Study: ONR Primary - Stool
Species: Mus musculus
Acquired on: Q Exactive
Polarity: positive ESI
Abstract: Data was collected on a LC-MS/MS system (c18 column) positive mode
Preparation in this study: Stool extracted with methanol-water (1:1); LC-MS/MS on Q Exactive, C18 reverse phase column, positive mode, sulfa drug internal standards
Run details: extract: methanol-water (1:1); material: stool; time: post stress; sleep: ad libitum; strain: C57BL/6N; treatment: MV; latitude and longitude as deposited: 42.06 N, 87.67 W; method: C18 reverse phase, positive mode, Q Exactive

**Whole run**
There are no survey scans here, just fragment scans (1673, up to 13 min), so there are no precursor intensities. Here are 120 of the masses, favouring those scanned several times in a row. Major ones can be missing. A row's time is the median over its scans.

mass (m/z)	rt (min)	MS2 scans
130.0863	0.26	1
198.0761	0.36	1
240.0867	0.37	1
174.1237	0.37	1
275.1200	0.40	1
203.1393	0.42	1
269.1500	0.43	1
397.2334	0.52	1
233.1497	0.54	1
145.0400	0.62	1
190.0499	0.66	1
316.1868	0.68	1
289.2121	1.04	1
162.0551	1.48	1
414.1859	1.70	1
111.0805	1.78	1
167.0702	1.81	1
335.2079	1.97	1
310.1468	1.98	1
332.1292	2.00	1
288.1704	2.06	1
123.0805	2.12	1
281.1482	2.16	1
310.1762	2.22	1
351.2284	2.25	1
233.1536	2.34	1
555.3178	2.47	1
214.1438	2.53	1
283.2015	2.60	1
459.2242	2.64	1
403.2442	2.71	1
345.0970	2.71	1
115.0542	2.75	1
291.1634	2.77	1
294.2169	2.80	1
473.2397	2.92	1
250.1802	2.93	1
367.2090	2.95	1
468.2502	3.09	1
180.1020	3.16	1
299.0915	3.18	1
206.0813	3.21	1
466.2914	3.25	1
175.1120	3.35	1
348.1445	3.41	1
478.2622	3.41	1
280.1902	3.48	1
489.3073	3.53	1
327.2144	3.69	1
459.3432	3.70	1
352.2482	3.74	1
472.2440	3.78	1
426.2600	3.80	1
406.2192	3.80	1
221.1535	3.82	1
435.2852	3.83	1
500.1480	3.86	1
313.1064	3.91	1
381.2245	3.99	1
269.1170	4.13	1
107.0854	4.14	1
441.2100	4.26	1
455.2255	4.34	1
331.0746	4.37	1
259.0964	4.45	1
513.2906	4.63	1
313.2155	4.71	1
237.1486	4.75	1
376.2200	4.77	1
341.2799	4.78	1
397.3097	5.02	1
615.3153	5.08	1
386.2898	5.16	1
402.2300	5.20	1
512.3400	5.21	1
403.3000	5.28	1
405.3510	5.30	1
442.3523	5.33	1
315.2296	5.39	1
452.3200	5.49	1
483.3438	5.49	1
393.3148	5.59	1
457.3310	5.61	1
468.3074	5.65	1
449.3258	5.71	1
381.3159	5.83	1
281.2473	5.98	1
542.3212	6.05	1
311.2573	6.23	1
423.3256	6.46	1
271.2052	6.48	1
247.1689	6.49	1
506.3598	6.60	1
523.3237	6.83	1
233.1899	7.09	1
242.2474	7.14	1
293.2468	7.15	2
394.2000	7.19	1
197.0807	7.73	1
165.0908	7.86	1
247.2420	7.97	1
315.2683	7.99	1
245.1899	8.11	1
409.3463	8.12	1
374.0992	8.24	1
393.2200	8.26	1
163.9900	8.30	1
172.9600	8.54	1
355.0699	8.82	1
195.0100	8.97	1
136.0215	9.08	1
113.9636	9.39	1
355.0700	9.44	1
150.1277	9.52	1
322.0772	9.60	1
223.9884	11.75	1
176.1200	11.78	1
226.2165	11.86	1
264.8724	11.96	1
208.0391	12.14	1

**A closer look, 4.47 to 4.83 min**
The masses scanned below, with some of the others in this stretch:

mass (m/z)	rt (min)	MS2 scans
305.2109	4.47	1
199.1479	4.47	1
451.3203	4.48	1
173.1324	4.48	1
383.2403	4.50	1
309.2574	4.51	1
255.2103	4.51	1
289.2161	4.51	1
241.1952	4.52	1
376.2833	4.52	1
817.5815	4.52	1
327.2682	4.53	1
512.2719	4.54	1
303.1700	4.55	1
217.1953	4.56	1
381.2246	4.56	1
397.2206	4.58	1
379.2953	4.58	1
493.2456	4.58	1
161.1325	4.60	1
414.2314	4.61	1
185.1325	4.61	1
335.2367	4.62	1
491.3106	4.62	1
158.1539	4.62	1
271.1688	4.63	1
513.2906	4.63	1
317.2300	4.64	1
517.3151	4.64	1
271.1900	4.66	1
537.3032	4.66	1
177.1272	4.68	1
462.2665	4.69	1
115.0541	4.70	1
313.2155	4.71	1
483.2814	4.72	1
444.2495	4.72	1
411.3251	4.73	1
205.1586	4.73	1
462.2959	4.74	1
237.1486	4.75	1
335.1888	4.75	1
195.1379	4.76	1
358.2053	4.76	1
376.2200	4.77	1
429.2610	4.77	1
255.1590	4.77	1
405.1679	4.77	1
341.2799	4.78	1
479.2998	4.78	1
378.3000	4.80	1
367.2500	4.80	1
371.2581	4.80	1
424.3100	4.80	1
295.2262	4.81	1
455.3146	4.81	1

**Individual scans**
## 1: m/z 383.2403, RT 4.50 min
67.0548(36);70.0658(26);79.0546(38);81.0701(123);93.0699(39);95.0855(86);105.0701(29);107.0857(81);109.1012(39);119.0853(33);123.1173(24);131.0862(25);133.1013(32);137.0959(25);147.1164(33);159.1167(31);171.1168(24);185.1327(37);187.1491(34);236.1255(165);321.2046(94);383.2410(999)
By mass alone: 171.1168 C13H15+, 159.1167 C12H15+, 147.1164 C11H15+, 133.1013 C10H13+, 131.0862 C10H11+, 123.1173 C9H15+, 119.0853 C9H11+, 109.1012 C8H13+, 107.0857 C8H11+, 105.0701 C8H9+, 95.0855 C7H11+, 93.0699 C7H9+, 81.0701 C6H9+, 79.0546 C6H7+, 70.0658 C4H8N+, 67.0548 C5H7+. Commonly read as 70.0658 (proline immonium), though other structures fit. No confident formula. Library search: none.

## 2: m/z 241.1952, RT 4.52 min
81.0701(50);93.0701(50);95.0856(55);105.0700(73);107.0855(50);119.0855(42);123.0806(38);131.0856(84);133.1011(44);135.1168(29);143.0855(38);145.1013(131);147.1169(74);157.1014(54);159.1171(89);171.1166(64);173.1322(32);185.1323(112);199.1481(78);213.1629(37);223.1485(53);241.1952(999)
C18H25+; most likely C18H28O2 as [M+H-2H2O]+. No structure assigned.
Chance of each structure: 19 norandrosterone, CC12CCC3C4CCC(O)CC4CCC3C1CCC2=O as [M+H-2H2O]+, p=26% | CC1=C2CCC3C4=C(CCC3C2CC1)CC(O)CC4 as [M+H-H2O]+, p=8% | CC12CCC3C4=C(CCCC4)CCC3C1CCC2=O as [M+H-H2O]+, p=3% | none of these, p=63%
Peak formulas, by exact mass: 241.1952: precursor | 213.1629: C16H21+ (C2H4 lost) | 199.1481: C15H19+ (C3H6 lost) | 185.1323: C14H17+ (C4H8 lost) | 173.1322: C13H17+ (C5H8 lost) | 171.1166: C13H15+ (C5H10 lost) | 159.1171: C12H15+ (C6H10 lost) | 157.1014: C12H13+ (C6H12 lost) | 147.1169: C11H15+ (C7H10 lost) | 145.1013: C11H13+ (C7H12 lost) | 143.0855: C11H11+ (C7H14 lost) | 135.1168: C10H15+ | 133.1011: C10H13+ | 131.0856: C10H11+ | 119.0855: C9H11+ | 107.0855: C8H11+ | 105.0700: C8H9+ | 95.0856: C7H11+ | 93.0701: C7H9+ | 81.0701: C6H9+

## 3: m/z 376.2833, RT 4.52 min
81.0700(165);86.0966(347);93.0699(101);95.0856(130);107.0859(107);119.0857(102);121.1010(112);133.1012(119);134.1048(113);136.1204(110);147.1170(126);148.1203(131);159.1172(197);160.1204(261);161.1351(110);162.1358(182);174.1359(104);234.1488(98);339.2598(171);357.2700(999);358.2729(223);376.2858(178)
Ion formula probably C23H38NO3+.

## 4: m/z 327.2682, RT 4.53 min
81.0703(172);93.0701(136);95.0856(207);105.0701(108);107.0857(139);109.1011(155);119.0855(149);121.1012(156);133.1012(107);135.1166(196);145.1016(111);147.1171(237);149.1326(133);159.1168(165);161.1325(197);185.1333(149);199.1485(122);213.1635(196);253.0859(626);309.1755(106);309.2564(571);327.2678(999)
Ion formula probably C23H35O+.
Chance of each structure: C#CC(C)C1CCC2C3CC=C4CC(O)CCC4(C)C3CCC12C as [M+H]+, p=10% | C=C1C=CCC23CCC4C(CCC5CC(O)CCC54C)C2CCC13 as [M+H]+, p=4% | C=C=CC(O)C1CCC2C3CCC4CC(O)CCC4(C)C3CCC12C as [M+H-H2O]+, p=3% | none of these, p=83%
Peak formulas, by exact mass: 327.2678: precursor | 309.2564: C23H33+ (H2O lost) | 213.1635: C16H21+ | 199.1485: C15H19+ | 185.1333: C14H17+ | 161.1325: C12H17+ | 159.1168: C12H15+ | 149.1326: C11H17+ | 147.1171: C11H15+ | 145.1016: C11H13+ | 135.1166: C10H15+ | 133.1012: C10H13+ | 121.1012: C9H13+ | 119.0855: C9H11+ | 109.1011: C8H13+ | 107.0857: C8H11+ | 105.0701: C8H9+ | 95.0856: C7H11+ | 93.0701: C7H9+ | 81.0703: C6H9+

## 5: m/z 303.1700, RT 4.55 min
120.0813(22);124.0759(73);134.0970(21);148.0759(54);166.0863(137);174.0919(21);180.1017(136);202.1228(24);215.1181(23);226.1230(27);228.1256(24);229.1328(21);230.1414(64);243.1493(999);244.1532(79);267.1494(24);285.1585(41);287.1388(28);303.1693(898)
Tentatively CCC1=C(C)C(=O)NC1=Cc1[nH]c(C)c(CCC(=O)O)c1C or a related isomer (C17H22N2O3, [M+H]+). Likely class: Tetrapyrroles and derivatives.
Chance of each structure for C17H22N2O3 [M+H]+: CCC1=C(C)C(=O)NC1=Cc1[nH]c(C)c(CCC(=O)O)c1C, p=29% | CCC1=C(CC)C(=Cc2[nH]cc(CCC(=O)O)c2C)NC1=O, p=5% | CCC1=C(C)C(=O)NC1=Cc1cc(C)c(CCCC(=O)O)[nH]1, p=4% | none of these, p=62%
Peak formulas, by exact mass: 303.1693: precursor | 285.1585: C17H21N2O2+ (H2O lost) | 243.1493: C15H19N2O+ (C2H4O2 lost) | 180.1017: C10H14NO2+ | 166.0863: C9H12NO2+ | 148.0759: C9H10NO+ | 124.0759: C7H10NO+

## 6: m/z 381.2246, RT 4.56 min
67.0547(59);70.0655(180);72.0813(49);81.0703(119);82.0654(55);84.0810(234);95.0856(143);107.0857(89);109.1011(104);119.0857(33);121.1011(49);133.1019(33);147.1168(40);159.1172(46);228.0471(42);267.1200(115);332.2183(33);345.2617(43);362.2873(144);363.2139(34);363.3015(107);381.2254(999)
Mass differences fit H2O to 363.2139. By mass alone: 159.1172 C12H15+, 147.1168 C11H15+, 133.1019 C10H13+, 121.1011 C9H13+, 119.0857 C9H11+, 109.1011 C8H13+, 107.0857 C8H11+, 95.0856 C7H11+, 84.0810 C5H10N+, 82.0654 C5H8N+, 81.0703 C6H9+, 72.0813 C4H10N+, 70.0655 C4H8N+, 67.0547 C5H7+. Commonly read as 84.0810 (lysine or pipecolate immonium), 70.0655 (proline immonium), though other structures fit. No confident formula. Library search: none.

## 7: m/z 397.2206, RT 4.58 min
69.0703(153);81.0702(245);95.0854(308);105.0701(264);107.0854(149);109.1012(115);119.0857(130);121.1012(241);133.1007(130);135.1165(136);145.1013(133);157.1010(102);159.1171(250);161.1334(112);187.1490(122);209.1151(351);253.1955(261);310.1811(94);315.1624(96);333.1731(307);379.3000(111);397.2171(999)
By mass alone: 159.1171 C12H15+, 157.1010 C12H13+, 145.1013 C11H13+, 135.1165 C10H15+, 133.1007 C10H13+, 121.1012 C9H13+, 119.0857 C9H11+, 109.1012 C8H13+, 107.0854 C8H11+, 105.0701 C8H9+, 95.0854 C7H11+, 81.0702 C6H9+, 69.0703 C5H9+. No confident formula. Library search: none.

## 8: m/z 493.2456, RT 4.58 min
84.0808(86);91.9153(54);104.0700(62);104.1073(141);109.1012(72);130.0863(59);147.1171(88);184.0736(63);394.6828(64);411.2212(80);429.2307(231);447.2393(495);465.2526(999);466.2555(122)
Mass differences fit CO to 465.2526, CH2O2 to 447.2393, CH2O2 + H2O to 429.2307. By mass alone: 147.1171 C11H15+, 130.0863 C6H12NO2+, 109.1012 C8H13+, 104.1073 C5H14NO+, 104.0700 C4H10NO2+, 84.0808 C5H10N+. Candidate ion formulas, none certain: C26H38ClN2O5+, score 0.16. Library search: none.

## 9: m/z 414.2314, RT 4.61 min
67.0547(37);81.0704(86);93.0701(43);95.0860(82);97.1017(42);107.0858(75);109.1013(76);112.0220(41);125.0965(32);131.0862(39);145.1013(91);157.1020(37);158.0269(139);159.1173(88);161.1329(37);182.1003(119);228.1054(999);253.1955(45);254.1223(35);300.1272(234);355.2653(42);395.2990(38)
By mass alone: 159.1173 C12H15+, 145.1013 C11H13+, 109.1013 C8H13+, 107.0858 C8H11+, 95.0860 C7H11+, 81.0704 C6H9+. Candidate ion formulas, none certain: C21H36NO5S+, score 0.38. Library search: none.

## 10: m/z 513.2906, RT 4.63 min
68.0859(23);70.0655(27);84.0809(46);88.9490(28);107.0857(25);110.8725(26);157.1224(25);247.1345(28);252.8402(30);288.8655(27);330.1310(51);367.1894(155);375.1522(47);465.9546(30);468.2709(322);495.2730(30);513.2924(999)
Ion formula probably C27H42N2NaO6+. Another ion of the same compound would help confirm this.
Peak formulas, by exact mass: 513.2924: precursor | 468.2709: C26H39NNaO5+ (CH3NO lost) | 375.1522: C17H24N2NaO6+ | 367.1894: C21H28NaO4+ | 330.1310: C16H21NNaO5+ | 157.1224: C9H17O2+ | 107.0857: C8H11+ | 84.0809: C5H10N+ | 70.0655: C4H8N+

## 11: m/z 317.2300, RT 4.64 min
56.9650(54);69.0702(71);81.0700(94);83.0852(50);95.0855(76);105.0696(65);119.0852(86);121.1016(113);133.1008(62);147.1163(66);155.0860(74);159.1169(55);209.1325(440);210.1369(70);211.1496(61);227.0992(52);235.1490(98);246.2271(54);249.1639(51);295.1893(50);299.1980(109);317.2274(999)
By mass alone: 159.1169 C12H15+, 147.1163 C11H15+, 133.1008 C10H13+, 121.1016 C9H13+, 119.0852 C9H11+, 105.0696 C8H9+, 95.0855 C7H11+, 83.0852 C6H11+, 81.0700 C6H9+, 69.0702 C5H9+. No confident formula. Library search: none.

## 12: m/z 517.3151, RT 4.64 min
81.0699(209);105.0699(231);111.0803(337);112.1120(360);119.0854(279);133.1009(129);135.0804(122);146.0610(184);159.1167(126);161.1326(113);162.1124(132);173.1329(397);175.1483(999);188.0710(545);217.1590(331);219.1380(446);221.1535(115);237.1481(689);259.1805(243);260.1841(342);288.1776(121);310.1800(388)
Ion formula probably C30H45O7+.
Peak formulas, by exact mass: 237.1481: C14H21O3+ | 221.1535: C14H21O2+ | 219.1380: C14H19O2+ | 217.1590: C15H21O+ | 175.1483: C13H19+ | 173.1329: C13H17+ | 161.1326: C12H17+ | 159.1167: C12H15+ | 135.0804: C9H11O+ | 133.1009: C10H13+ | 119.0854: C9H11+ | 111.0803: C7H11O+ | 105.0699: C8H9+ | 81.0699: C6H9+

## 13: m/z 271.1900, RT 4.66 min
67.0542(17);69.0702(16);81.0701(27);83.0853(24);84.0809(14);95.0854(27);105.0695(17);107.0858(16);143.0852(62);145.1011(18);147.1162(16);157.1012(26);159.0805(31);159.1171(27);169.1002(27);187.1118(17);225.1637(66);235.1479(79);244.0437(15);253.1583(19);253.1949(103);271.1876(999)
By mass alone: 107.0858 C8H11+, 95.0854 C7H11+, 84.0809 C5H10N+, 83.0853 C6H11+, 81.0701 C6H9+, 69.0702 C5H9+, 67.0542 C5H7+. No confident formula. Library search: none.

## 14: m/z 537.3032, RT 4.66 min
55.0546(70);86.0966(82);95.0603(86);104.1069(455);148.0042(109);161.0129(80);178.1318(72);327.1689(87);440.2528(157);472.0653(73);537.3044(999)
C28H42N4NaO5+; most likely C28H42N4O5 as [M+Na]+. No structure assigned. Another ion of the same compound would help confirm this.
Peak formulas, by exact mass: 537.3044: precursor | 178.1318: C8H17N3Na+ | 104.1069: C5H14NO+ | 95.0603: C5H7N2+ | 86.0966: C5H12N+ | 55.0546: C4H7+

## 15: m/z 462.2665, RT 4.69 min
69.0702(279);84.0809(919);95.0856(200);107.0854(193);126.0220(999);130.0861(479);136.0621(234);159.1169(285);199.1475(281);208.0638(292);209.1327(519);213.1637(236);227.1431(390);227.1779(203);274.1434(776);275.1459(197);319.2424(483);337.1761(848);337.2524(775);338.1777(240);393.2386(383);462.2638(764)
By mass alone: 159.1169 C12H15+, 107.0854 C8H11+, 95.0856 C7H11+, 84.0809 C5H10N+, 69.0702 C5H9+. Commonly read as 84.0809 (lysine or pipecolate immonium), though other structures fit. No confident formula. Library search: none.

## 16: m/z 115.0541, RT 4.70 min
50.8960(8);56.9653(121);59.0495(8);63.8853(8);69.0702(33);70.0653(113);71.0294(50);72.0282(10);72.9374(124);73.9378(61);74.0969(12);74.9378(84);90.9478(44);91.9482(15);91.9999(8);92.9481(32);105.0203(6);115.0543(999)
No confident formula. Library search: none.

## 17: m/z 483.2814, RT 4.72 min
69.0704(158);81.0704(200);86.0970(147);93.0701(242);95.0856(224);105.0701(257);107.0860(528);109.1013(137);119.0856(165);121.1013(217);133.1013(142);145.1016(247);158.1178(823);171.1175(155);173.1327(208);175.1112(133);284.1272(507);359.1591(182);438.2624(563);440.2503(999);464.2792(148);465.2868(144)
By mass alone: 173.1327 C13H17+, 171.1175 C13H15+, 158.1178 C8H16NO2+, 145.1016 C11H13+, 133.1013 C10H13+, 121.1013 C9H13+, 119.0856 C9H11+, 109.1013 C8H13+, 107.0860 C8H11+, 105.0701 C8H9+, 95.0856 C7H11+, 93.0701 C7H9+, 86.0970 C5H12N+, 81.0704 C6H9+, 69.0704 C5H9+. No confident formula. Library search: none.

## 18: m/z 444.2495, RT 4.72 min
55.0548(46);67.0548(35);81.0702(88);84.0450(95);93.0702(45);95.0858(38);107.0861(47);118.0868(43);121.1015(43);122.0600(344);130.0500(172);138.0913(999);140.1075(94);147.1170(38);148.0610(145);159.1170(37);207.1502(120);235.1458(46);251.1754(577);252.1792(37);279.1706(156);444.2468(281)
Candidate ion formulas, none certain: C24H34N3O5+, score 0.64. The first would be C24H33N3O5 as [M+H]+. Assuming C24H34N3O5+: fragments: 279.1706 C15H23N2O3+, 251.1754 C14H23N2O2+, 207.1502 C12H19N2O+, 148.0610 C5H10NO4+, 140.1075 C8H14NO+, 138.0913 C8H12NO+, 130.0500 C5H8NO3+, 122.0600 C7H8NO+, 121.1015 C9H13+, 118.0868 C5H12NO2+, 107.0861 C8H11+, 93.0702 C7H9+, 84.0450 C4H6NO+, 81.0702 C6H9+, 55.0548 C4H7+. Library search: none.

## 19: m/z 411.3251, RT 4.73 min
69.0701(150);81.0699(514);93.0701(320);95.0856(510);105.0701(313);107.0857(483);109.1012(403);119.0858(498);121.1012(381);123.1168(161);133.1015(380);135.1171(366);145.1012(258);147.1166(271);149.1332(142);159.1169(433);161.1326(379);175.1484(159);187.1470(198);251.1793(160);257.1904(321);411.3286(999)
By mass alone: 161.1326 C12H17+, 159.1169 C12H15+, 149.1332 C11H17+, 147.1166 C11H15+, 145.1012 C11H13+, 135.1171 C10H15+, 133.1015 C10H13+, 123.1168 C9H15+, 121.1012 C9H13+, 119.0858 C9H11+, 109.1012 C8H13+, 107.0857 C8H11+, 105.0701 C8H9+, 95.0856 C7H11+, 93.0701 C7H9+, 81.0699 C6H9+, 69.0701 C5H9+. No confident formula. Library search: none.

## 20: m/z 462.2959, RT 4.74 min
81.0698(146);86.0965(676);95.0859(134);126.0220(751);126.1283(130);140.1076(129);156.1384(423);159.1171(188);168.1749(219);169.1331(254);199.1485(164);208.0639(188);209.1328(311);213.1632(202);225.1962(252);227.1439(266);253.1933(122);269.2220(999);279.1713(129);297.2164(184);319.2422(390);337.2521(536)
C25H40N3O5+; most likely C25H39N3O5 as [M+H]+. No structure assigned. A better scan would help confirm this.
Peak formulas, by exact mass: 337.2521: C24H33O+ | 319.2422: C24H31+ | 297.2164: C16H29N2O3+ | 279.1713: C15H23N2O3+ | 269.2220: C15H29N2O2+ | 227.1439: C16H19O+ | 225.1962: C13H25N2O+ | 213.1632: C16H21+ | 209.1328: C16H17+ | 208.0639: C13H8N2O+• | 199.1485: C15H19+ | 169.1331: C9H17N2O+ | 168.1749: C11H22N+ | 159.1171: C12H15+ | 156.1384: C9H18NO+ | 140.1076: C8H14NO+ | 126.1283: C8H16N+ | 95.0859: C7H11+ | 86.0965: C5H12N+ | 81.0698: C6H9+

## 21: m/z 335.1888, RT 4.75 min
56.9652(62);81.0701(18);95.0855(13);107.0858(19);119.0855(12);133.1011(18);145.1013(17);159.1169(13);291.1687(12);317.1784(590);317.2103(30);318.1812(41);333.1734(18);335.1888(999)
Ion formula probably C19H28ClN2O+. A better scan would help confirm this.
Peak formulas, by exact mass: 335.1888: precursor | 317.1784: C19H26ClN2+ (H2O lost)

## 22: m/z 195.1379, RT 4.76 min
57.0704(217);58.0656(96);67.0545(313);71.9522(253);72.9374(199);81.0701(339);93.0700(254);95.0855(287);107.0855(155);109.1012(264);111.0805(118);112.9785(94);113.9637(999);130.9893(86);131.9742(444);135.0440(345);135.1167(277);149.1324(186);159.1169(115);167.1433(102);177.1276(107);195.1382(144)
The ion is C12H19O2+.
Peak formulas, by exact mass: 195.1382: precursor | 177.1276: C12H17O+ (H2O lost) | 167.1433: C11H19O+ (CO lost) | 159.1169: C12H15+ (2 H2O lost) | 149.1324: C11H17+ (CH2O2 lost) | 135.1167: C10H15+ (C2H4O2 lost) | 111.0805: C7H11O+ (C5H8O lost) | 109.1012: C8H13+ (C4H6O2 lost) | 107.0855: C8H11+ (C4H8O2 lost) | 95.0855: C7H11+ | 93.0700: C7H9+ | 81.0701: C6H9+ | 67.0545: C5H7+ | 57.0704: C4H9+

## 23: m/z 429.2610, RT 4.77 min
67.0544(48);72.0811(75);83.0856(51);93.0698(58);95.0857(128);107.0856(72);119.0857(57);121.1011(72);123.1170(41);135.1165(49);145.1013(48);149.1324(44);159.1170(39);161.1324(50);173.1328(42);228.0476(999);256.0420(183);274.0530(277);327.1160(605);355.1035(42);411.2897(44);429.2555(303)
Ion formula probably C24H38NaO5+. A better scan would help confirm this. Some main peaks are unassigned, so the spectrum may be mixed.

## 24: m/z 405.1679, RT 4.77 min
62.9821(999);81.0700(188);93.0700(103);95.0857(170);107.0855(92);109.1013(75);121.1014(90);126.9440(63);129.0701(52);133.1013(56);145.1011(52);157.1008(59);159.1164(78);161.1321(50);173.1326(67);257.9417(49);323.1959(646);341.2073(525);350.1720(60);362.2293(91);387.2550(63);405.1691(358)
By mass alone: 173.1326 C13H17+, 159.1164 C12H15+, 157.1008 C12H13+, 145.1011 C11H13+, 133.1013 C10H13+, 129.0701 C10H9+, 121.1014 C9H13+, 109.1013 C8H13+, 107.0855 C8H11+, 95.0857 C7H11+, 93.0700 C7H9+, 81.0700 C6H9+. No confident formula. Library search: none.

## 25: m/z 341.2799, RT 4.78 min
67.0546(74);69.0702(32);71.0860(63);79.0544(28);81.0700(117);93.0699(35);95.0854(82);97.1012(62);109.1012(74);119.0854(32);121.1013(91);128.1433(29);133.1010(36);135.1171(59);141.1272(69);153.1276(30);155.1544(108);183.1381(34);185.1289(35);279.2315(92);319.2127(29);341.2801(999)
Ion formula probably C19H37N2O3+. A better scan would help confirm this.
Peak formulas, by exact mass: 341.2801: precursor | 279.2315: C18H31O2+ (CH6N2O lost) | 185.1289: C9H17N2O2+ | 183.1381: C11H19O2+ | 155.1544: C9H19N2+ | 153.1276: C10H17O+ | 141.1272: C9H17O+ | 135.1171: C10H15+ | 133.1010: C10H13+ | 128.1433: C8H18N+ | 121.1013: C9H13+ | 119.0854: C9H11+ | 109.1012: C8H13+ | 97.1012: C7H13+ | 95.0854: C7H11+ | 93.0699: C7H9+ | 81.0700: C6H9+ | 79.0544: C6H7+ | 71.0860: C5H11+ | 69.0702: C5H9+ | 67.0546: C5H7+

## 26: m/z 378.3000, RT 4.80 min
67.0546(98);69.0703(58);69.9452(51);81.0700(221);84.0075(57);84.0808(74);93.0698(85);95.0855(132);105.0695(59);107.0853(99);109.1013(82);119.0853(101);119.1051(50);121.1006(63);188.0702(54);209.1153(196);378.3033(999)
By mass alone: 121.1006 C9H13+, 119.0853 C9H11+, 109.1013 C8H13+, 107.0853 C8H11+, 105.0695 C8H9+, 95.0855 C7H11+, 93.0698 C7H9+, 84.0808 C5H10N+, 84.0075 C3H2NO2+, 81.0700 C6H9+, 69.0703 C5H9+, 67.0546 C5H7+. Commonly read as 84.0808 (lysine or pipecolate immonium), though other structures fit. No confident formula. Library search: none.

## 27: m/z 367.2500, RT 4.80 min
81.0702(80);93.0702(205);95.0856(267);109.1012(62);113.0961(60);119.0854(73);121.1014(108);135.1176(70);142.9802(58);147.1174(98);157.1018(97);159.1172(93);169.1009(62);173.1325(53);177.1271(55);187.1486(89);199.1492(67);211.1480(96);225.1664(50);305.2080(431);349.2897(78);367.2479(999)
By mass alone: 173.1325 C13H17+, 159.1172 C12H15+, 157.1018 C12H13+, 147.1174 C11H15+, 135.1176 C10H15+, 121.1014 C9H13+, 119.0854 C9H11+, 113.0961 C7H13O+, 109.1012 C8H13+, 95.0856 C7H11+, 93.0702 C7H9+, 81.0702 C6H9+. No confident formula. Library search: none.

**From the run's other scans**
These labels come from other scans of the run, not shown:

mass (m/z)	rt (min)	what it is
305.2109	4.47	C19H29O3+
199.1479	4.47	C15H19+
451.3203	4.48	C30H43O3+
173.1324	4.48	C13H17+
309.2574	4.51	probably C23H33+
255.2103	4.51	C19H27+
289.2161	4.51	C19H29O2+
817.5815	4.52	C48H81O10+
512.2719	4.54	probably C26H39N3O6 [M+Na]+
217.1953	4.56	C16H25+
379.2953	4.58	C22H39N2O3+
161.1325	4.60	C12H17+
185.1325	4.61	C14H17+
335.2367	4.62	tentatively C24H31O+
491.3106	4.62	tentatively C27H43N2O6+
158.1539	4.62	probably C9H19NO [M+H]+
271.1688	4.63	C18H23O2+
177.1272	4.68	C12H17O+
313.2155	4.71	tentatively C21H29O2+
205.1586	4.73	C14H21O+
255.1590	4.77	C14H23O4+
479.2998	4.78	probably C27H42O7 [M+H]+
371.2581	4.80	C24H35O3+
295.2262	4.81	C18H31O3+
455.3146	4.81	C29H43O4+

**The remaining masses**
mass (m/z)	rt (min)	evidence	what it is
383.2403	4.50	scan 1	unlabelled
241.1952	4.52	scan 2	probably C18H28O2 [M+H-2H2O]+
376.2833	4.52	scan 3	tentatively C23H38NO3+
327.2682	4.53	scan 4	tentatively C23H35O+
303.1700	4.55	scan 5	tentatively CCC1=C(C)C(=O)NC1=Cc1[nH]c(C)c(CCC(=O)O)c1C or an isomer, C17H22N2O3 [M+H]+
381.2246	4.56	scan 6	unlabelled
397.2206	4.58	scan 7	unlabelled
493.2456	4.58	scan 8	unlabelled
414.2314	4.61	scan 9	unlabelled
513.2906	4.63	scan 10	tentatively C27H42N2NaO6+
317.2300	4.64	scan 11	unlabelled
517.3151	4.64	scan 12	tentatively C30H45O7+
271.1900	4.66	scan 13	unlabelled
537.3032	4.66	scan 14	probably C28H42N4O5 [M+Na]+
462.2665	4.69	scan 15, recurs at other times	unlabelled (perhaps background, or a peak's tail)
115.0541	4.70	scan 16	unlabelled
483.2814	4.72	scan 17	unlabelled
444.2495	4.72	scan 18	unlabelled
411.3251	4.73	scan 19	unlabelled
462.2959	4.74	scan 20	probably C25H39N3O5 [M+H]+
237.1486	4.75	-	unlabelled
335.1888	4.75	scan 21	tentatively C19H28ClN2O+
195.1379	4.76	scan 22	C12H19O2+
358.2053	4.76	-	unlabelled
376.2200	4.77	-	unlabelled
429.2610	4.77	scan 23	tentatively C24H38NaO5+ (the spectrum may be mixed)
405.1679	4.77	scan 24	unlabelled
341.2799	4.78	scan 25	tentatively C19H37N2O3+
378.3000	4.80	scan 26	unlabelled
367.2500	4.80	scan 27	unlabelled
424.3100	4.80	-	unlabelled